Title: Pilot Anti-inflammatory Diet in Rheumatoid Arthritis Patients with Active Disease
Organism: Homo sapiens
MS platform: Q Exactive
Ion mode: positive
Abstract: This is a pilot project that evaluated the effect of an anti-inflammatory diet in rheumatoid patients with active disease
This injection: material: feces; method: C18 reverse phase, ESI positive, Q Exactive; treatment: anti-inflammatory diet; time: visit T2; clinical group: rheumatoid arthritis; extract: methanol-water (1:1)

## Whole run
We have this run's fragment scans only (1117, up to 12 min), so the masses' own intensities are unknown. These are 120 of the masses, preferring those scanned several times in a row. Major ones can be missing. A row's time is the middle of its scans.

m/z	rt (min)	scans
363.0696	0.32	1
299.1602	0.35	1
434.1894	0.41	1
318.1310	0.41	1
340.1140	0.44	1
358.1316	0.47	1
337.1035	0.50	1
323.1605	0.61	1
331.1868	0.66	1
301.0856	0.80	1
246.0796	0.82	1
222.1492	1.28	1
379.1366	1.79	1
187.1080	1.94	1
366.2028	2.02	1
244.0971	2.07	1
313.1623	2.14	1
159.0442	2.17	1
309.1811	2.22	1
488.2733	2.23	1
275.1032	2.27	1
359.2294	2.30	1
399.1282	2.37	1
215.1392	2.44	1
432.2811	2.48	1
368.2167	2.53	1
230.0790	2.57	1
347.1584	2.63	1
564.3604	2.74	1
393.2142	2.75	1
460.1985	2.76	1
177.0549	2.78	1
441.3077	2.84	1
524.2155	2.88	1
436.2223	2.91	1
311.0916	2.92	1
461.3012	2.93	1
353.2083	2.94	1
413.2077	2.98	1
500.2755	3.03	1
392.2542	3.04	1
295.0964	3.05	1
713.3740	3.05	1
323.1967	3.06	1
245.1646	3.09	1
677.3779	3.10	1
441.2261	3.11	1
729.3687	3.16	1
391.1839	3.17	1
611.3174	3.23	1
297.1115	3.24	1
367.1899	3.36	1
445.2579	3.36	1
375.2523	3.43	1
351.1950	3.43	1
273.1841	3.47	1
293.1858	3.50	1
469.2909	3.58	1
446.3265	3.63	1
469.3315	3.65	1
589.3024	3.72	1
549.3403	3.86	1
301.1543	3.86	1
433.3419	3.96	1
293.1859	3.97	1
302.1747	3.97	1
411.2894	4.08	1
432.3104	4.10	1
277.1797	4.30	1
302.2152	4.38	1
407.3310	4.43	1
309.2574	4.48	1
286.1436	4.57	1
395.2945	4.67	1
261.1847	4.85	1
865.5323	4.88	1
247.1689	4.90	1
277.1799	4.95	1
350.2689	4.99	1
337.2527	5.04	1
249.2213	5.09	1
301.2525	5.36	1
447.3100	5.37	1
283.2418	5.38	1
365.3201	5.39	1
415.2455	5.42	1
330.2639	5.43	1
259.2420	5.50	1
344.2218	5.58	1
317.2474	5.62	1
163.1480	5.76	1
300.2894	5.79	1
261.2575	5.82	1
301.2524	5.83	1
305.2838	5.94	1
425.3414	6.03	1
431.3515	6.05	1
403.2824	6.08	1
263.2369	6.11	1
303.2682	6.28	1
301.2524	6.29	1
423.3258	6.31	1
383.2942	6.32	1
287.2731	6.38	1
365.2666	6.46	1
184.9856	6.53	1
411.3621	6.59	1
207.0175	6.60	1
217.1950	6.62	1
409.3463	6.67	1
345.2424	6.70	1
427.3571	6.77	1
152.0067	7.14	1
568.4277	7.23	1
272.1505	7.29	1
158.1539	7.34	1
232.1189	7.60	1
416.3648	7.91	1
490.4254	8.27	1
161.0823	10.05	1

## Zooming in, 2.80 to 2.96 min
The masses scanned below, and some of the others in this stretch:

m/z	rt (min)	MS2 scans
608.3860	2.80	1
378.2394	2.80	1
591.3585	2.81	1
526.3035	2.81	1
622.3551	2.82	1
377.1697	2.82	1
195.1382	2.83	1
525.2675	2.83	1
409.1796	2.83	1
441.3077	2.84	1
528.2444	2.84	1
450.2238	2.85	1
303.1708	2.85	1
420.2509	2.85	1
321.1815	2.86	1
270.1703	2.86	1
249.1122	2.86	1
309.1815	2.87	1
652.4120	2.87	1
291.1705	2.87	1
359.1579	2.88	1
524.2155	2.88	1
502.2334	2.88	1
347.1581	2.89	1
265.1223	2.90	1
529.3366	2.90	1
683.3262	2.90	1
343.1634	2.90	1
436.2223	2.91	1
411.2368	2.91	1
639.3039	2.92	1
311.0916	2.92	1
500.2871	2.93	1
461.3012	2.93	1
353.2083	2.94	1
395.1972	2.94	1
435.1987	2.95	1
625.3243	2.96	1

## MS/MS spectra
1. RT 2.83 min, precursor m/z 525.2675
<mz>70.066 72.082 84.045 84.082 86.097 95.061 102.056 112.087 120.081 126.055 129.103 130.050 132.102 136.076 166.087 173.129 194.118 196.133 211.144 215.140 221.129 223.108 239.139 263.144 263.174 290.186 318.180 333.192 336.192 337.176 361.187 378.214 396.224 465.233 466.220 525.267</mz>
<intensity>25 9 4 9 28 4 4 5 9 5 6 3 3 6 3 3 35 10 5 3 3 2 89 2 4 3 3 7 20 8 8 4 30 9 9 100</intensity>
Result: Low-mass fragments fit 136.076 C8H10NO+, 129.103 C6H13N2O+, 126.055 C6H8NO2+, 120.081 C8H10N+, 112.087 C5H10N3+, 95.061 C5H7N2+, 86.097 C5H12N+, 84.082 C5H10N+, 72.082 C4H10N+. Often a marker: 86.097 (leucine or isoleucine immonium); isomers are possible.

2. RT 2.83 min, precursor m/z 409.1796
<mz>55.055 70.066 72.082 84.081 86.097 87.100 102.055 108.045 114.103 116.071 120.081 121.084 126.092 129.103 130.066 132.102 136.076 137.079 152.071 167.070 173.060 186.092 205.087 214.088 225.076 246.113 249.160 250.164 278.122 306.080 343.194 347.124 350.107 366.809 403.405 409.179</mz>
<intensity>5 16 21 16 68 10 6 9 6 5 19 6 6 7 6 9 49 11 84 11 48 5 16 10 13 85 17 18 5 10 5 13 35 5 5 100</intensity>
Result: Losses from the precursor: C3H9N to 350.107. Low-mass fragments fit 152.071 C8H10NO2+, 136.076 C8H10NO+, 132.102 C6H14NO2+, 130.066 C9H8N+, 129.103 C6H13N2O+, 126.092 C7H12NO+, 120.081 C8H10N+, 116.071 C5H10NO2+, 108.045 C6H6NO+, 102.055 C4H8NO2+, 86.097 C5H12N+, 84.081 C5H10N+, 70.066 C4H8N+. Often a marker: 136.076 (tyrosine immonium), 120.081 (phenylalanine immonium), 86.097 (leucine or isoleucine immonium); isomers are possible. Ranked ion formulas (unconfirmed): C20H29N2O5S+, score 0.28.

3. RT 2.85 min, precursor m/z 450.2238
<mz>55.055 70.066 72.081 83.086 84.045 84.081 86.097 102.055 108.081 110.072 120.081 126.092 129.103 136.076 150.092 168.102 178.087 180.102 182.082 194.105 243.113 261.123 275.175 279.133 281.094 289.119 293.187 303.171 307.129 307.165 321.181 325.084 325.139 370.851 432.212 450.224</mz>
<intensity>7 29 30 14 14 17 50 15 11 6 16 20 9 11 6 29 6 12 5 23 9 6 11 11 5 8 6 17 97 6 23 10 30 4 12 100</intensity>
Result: Losses from the precursor: C5H7NO3 to 321.181. Ranked ion formulas (unconfirmed): C22H32N3O7+, score 0.85. Top candidate: [M+H]+ of C22H31N3O7. Under C22H32N3O7+: peaks explained: 325.139 C15H21N2O6+, 321.181 C17H25N2O4+, 307.129 C15H19N2O5+, 303.171 C17H23N2O3+, 293.187 C16H25N2O3+, 289.119 C15H17N2O4+, 275.175 C16H23N2O2+, 243.113 C14H15N2O2+, 182.082 C9H12NO3+, 180.102 C10H14NO2+, 178.087 C10H12NO2+, 168.102 C9H14NO2+, 150.092 C9H12NO+, 136.076 C8H10NO+, 129.103 C6H13N2O+, 126.092 C7H12NO+, 120.081 C8H10N+, 110.072 C5H8N3+, 108.081 C7H10N+, 102.055 C4H8NO2+, 86.097 C5H12N+, 84.081 C5H10N+, 84.045 C4H6NO+, 83.086 C6H11+, 72.081 C4H10N+, 70.066 C4H8N+, 55.055 C4H7+.

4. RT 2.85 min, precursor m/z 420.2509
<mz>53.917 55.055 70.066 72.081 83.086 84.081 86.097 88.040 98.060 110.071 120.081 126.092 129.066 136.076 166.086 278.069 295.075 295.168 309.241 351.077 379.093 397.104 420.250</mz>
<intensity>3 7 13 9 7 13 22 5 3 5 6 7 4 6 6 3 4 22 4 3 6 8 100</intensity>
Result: Ion formula probably C22H34N3O5+. A better scan would help confirm this.
Fragment ions: 420.250 = C22H34N3O5+ (precursor) | 309.241 = C17H31N3O2+• | 166.086 = C9H12NO2+ | 136.076 = C8H10NO+ | 129.066 = C5H9N2O2+ | 126.092 = C7H12NO+ | 120.081 = C8H10N+ | 110.071 = C5H8N3+ | 98.060 = C5H8NO+ | 88.040 = C3H6NO2+ | 86.097 = C5H12N+ | 84.081 = C5H10N+ | 83.086 = C6H11+ | 72.081 = C4H10N+ | 70.066 = C4H8N+ | 55.055 = C4H7+

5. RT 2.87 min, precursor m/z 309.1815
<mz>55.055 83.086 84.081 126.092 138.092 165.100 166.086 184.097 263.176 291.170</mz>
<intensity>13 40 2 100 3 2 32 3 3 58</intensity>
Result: Ion formula C16H25N2O4+; adduct and structure open. A better scan would help confirm this.
Fragment ions: 291.170 = C16H23N2O3+ (loss of H2O) | 166.086 = C9H12NO2+ | 126.092 = C7H12NO+ | 83.086 = C6H11+ | 55.055 = C4H7+

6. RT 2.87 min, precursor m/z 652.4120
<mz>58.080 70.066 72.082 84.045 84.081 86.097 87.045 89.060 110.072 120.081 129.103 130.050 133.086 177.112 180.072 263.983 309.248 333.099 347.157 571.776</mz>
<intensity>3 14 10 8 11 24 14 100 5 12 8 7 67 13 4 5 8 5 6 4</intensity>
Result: Ion formula probably C28H62NO15+.
Fragment ions: 177.112 = C8H17O4+ | 133.086 = C6H13O3+ | 89.060 = C4H9O2+ | 87.045 = C4H7O2+

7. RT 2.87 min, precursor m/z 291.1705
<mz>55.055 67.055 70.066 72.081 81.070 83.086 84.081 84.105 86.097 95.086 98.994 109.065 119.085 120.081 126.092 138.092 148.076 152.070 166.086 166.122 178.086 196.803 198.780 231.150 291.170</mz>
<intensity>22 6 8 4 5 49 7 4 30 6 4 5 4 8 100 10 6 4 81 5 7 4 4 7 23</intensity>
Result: Ion formula probably C16H23N2O3+.
Fragment ions: 291.170 = C16H23N2O3+ (precursor) | 231.150 = C14H19N2O+ (loss of C2H4O2) | 178.086 = C10H12NO2+ | 166.122 = C10H16NO+ | 166.086 = C9H12NO2+ | 148.076 = C9H10NO+ | 138.092 = C8H12NO+ | 126.092 = C7H12NO+ | 120.081 = C8H10N+ | 109.065 = C7H9O+ | 95.086 = C7H11+ | 86.097 = C5H12N+ | 84.081 = C5H10N+ | 83.086 = C6H11+ | 81.070 = C6H9+ | 72.081 = C4H10N+ | 70.066 = C4H8N+ | 67.055 = C5H7+ | 55.055 = C4H7+

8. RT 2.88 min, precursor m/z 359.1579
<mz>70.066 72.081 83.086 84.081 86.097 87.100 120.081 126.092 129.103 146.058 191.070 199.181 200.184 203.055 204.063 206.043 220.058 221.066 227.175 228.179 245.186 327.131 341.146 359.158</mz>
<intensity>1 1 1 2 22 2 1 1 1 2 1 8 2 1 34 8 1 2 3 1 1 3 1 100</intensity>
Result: Ion C17H24N2NaO5+, likely [M+Na]+ of C17H24N2O5; structure open.
Fragment ions: 359.158 = C17H24N2NaO5+ (precursor) | 327.131 = C16H20N2NaO4+ (loss of CH4O) | 206.043 = C8H9NNaO4+ | 204.063 = C9H11NNaO3+ | 146.058 = C7H9NNaO+ | 86.097 = C5H12N+ | 84.081 = C5H10N+

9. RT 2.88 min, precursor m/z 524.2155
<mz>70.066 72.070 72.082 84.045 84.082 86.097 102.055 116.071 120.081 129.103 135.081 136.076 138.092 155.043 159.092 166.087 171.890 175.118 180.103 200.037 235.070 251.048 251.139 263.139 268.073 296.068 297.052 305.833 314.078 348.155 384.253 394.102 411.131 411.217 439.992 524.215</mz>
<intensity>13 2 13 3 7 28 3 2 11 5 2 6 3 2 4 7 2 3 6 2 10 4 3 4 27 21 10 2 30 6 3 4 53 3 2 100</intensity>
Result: Ion C21H35N5NaO7S+, likely [M+Na]+ of C21H35N5O7S; structure open. This ion alone may not settle the call.
Fragment ions: 524.215 = C21H35N5NaO7S+ (precursor) | 411.131 = C15H24N4NaO6S+ | 297.052 = C10H14N2NaO5S+ | 296.068 = C10H15N3NaO4S+ | 263.139 = C14H19N2O3+ | 251.139 = C13H19N2O3+ | 235.070 = C9H12N2NaO4+ | 180.103 = C10H14NO2+ | 175.118 = C6H15N4O2+ | 166.087 = C9H12NO2+ | 159.092 = C10H11N2+ | 155.043 = C4H8N2NaO3+ | 138.092 = C8H12NO+ | 136.076 = C8H10NO+ | 135.081 = C9H11O+ | 129.103 = C6H13N2O+ | 120.081 = C8H10N+ | 116.071 = C5H10NO2+ | 102.055 = C4H8NO2+ | 86.097 = C5H12N+ | 84.082 = C5H10N+ | 84.045 = C4H6NO+ | 72.082 = C4H10N+ | 70.066 = C4H8N+

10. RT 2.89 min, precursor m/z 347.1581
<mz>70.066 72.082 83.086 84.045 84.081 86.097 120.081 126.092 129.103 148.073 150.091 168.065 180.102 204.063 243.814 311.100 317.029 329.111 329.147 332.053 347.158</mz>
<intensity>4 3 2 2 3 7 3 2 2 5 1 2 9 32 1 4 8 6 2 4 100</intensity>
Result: Low-mass fragments fit 129.103 C6H13N2O+, 126.092 C7H12NO+, 120.081 C8H10N+, 86.097 C5H12N+, 84.081 C5H10N+, 83.086 C6H11+, 72.082 C4H10N+, 70.066 C4H8N+. Often a marker: 86.097 (leucine or isoleucine immonium); isomers are possible.

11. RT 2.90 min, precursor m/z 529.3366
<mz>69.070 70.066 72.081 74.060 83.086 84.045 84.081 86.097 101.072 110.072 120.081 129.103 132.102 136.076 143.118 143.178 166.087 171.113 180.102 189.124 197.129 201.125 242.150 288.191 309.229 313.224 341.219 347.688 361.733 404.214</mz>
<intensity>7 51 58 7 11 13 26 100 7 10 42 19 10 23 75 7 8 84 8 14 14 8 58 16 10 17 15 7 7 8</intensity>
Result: Low-mass fragments fit 171.113 C8H15N2O2+, 166.087 C9H12NO2+, 143.118 C7H15N2O+, 136.076 C8H10NO+, 132.102 C6H14NO2+, 129.103 C6H13N2O+, 120.081 C8H10N+, 110.072 C5H8N3+, 101.072 C4H9N2O+, 86.097 C5H12N+, 84.081 C5H10N+, 84.045 C4H6NO+, 83.086 C6H11+, 74.060 C3H8NO+, 72.081 C4H10N+, 70.066 C4H8N+, 69.070 C5H9+. Often a marker: 136.076 (tyrosine immonium), 120.081 (phenylalanine immonium), 86.097 (leucine or isoleucine immonium); isomers are possible.

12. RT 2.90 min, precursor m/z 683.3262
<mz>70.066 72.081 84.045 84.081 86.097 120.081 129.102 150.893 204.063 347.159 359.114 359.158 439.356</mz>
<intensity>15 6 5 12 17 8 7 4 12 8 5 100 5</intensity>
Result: Low-mass fragments fit 129.102 C6H13N2O+, 120.081 C8H10N+, 86.097 C5H12N+, 84.081 C5H10N+, 72.081 C4H10N+, 70.066 C4H8N+. Often a marker: 86.097 (leucine or isoleucine immonium); isomers are possible.

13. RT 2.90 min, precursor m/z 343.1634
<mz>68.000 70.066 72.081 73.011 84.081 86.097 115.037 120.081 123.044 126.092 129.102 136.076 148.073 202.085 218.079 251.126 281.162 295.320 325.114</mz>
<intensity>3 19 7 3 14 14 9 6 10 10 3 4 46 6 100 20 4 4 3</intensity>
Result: Low-mass fragments fit 126.092 C7H12NO+, 123.044 C7H7O2+, 120.081 C8H10N+, 86.097 C5H12N+, 84.081 C5H10N+, 72.081 C4H10N+.

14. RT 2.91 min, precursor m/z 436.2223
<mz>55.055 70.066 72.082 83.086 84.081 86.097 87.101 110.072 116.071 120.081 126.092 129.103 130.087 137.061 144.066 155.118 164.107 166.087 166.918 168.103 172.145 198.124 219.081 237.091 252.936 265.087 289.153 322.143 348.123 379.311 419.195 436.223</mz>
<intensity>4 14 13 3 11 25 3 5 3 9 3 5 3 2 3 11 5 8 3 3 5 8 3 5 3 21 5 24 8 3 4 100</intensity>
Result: Low-mass fragments fit 172.145 C8H18N3O+, 168.103 C9H14NO2+, 164.107 C10H14NO+, 155.118 C8H15N2O+, 144.066 C6H10NO3+, 130.087 C6H12NO2+, 129.103 C6H13N2O+, 126.092 C7H12NO+, 120.081 C8H10N+, 116.071 C5H10NO2+, 86.097 C5H12N+, 84.081 C5H10N+, 83.086 C6H11+. Often a marker: 120.081 (phenylalanine immonium), 86.097 (leucine or isoleucine immonium), 84.081 (lysine or pipecolate immonium); isomers are possible. Ranked ion formulas (unconfirmed): C20H31ClN7O2+, score 0.19.

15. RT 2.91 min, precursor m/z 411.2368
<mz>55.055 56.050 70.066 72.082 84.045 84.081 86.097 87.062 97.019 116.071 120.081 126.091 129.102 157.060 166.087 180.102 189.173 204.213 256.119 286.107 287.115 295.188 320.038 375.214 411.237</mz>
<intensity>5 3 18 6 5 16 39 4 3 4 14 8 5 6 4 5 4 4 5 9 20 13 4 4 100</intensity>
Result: Low-mass fragments fit 126.091 C7H12NO+, 120.081 C8H10N+, 116.071 C5H10NO2+, 86.097 C5H12N+, 84.081 C5H10N+, 84.045 C4H6NO+, 72.082 C4H10N+. Often a marker: 120.081 (phenylalanine immonium), 86.097 (leucine or isoleucine immonium), 84.081 (lysine or pipecolate immonium); isomers are possible.

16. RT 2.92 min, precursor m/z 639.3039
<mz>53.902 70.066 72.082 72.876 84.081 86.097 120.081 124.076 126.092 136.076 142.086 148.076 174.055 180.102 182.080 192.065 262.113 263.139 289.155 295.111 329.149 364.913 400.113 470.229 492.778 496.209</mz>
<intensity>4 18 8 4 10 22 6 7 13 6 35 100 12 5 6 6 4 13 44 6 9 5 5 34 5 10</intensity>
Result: Low-mass fragments fit 142.086 C7H12NO2+, 136.076 C8H10NO+, 126.092 C7H12NO+, 124.076 C7H10NO+, 120.081 C8H10N+, 86.097 C5H12N+, 84.081 C5H10N+, 70.066 C4H8N+. Often a marker: 86.097 (leucine or isoleucine immonium), 70.066 (proline immonium); isomers are possible.

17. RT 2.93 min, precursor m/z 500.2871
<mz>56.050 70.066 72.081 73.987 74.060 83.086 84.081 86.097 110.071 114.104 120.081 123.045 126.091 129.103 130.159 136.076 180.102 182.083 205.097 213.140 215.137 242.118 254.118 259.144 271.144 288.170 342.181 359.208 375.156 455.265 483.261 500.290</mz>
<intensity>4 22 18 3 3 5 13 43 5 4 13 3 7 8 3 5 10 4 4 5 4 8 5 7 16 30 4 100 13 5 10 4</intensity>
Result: Ion formula probably C26H38N5O5+.
Fragment ions: 500.290 = C26H38N5O5+ (precursor) | 483.261 = C26H35N4O5+ (loss of NH3) | 455.265 = C25H35N4O4+ (loss of CH3NO) | 359.208 = C19H27N4O3+ | 342.181 = C19H24N3O3+ | 288.170 = C16H22N3O2+ | 271.144 = C16H19N2O2+ | 259.144 = C15H19N2O2+ | 254.118 = C16H16NO2+ | 242.118 = C15H16NO2+ | 213.140 = C14H17N2+ | 205.097 = C11H13N2O2+ | 180.102 = C10H14NO2+ | 136.076 = C8H10NO+ | 129.103 = C6H13N2O+ | 126.091 = C7H12NO+ | 120.081 = C8H10N+ | 114.104 = C5H12N3+ | 110.071 = C5H8N3+ | 86.097 = C5H12N+ | 84.081 = C5H10N+ | 83.086 = C6H11+ | 72.081 = C4H10N+ | 70.066 = C4H8N+ | 56.050 = C3H6N+

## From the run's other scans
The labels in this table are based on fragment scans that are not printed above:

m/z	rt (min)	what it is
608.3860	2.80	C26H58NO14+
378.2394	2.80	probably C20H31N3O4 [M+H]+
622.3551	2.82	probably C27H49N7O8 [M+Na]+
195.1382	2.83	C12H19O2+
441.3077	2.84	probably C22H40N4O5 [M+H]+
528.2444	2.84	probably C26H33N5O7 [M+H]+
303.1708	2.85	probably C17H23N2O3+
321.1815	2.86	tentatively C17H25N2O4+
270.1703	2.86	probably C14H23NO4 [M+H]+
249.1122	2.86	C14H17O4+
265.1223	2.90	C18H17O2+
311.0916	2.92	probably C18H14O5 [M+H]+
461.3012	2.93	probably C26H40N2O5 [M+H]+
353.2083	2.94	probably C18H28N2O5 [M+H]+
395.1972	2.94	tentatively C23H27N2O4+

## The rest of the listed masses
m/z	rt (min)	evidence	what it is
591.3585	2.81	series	likely a PEG-type polymer or detergent, one of a series 44.026 Da apart in neutral mass
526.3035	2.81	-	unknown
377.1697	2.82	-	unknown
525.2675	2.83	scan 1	unknown
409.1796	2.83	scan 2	unknown
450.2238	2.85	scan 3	unknown
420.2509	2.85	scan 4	tentatively C22H34N3O5+
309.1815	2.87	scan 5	probably C16H25N2O4+
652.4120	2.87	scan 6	tentatively C28H62NO15+
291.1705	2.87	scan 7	tentatively C16H23N2O3+
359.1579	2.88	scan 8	probably C17H24N2O5 [M+Na]+
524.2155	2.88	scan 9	probably C21H35N5O7S [M+Na]+
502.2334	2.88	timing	probably [M+H]+ of the molecule that gives 524.2155 (C21H35N5O7S)
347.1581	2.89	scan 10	unknown
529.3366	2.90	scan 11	unknown
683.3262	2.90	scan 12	unknown
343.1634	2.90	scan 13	unknown
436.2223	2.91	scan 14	unknown
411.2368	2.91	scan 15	unknown
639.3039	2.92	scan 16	unknown
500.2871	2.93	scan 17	tentatively C26H38N5O5+
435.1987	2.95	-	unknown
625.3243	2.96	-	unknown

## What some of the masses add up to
- At 2.88 min, 2 masses probably come from one molecule, C21H35N5O7S: 524.2155 [M+Na]+ and 502.2334 [M+H]+.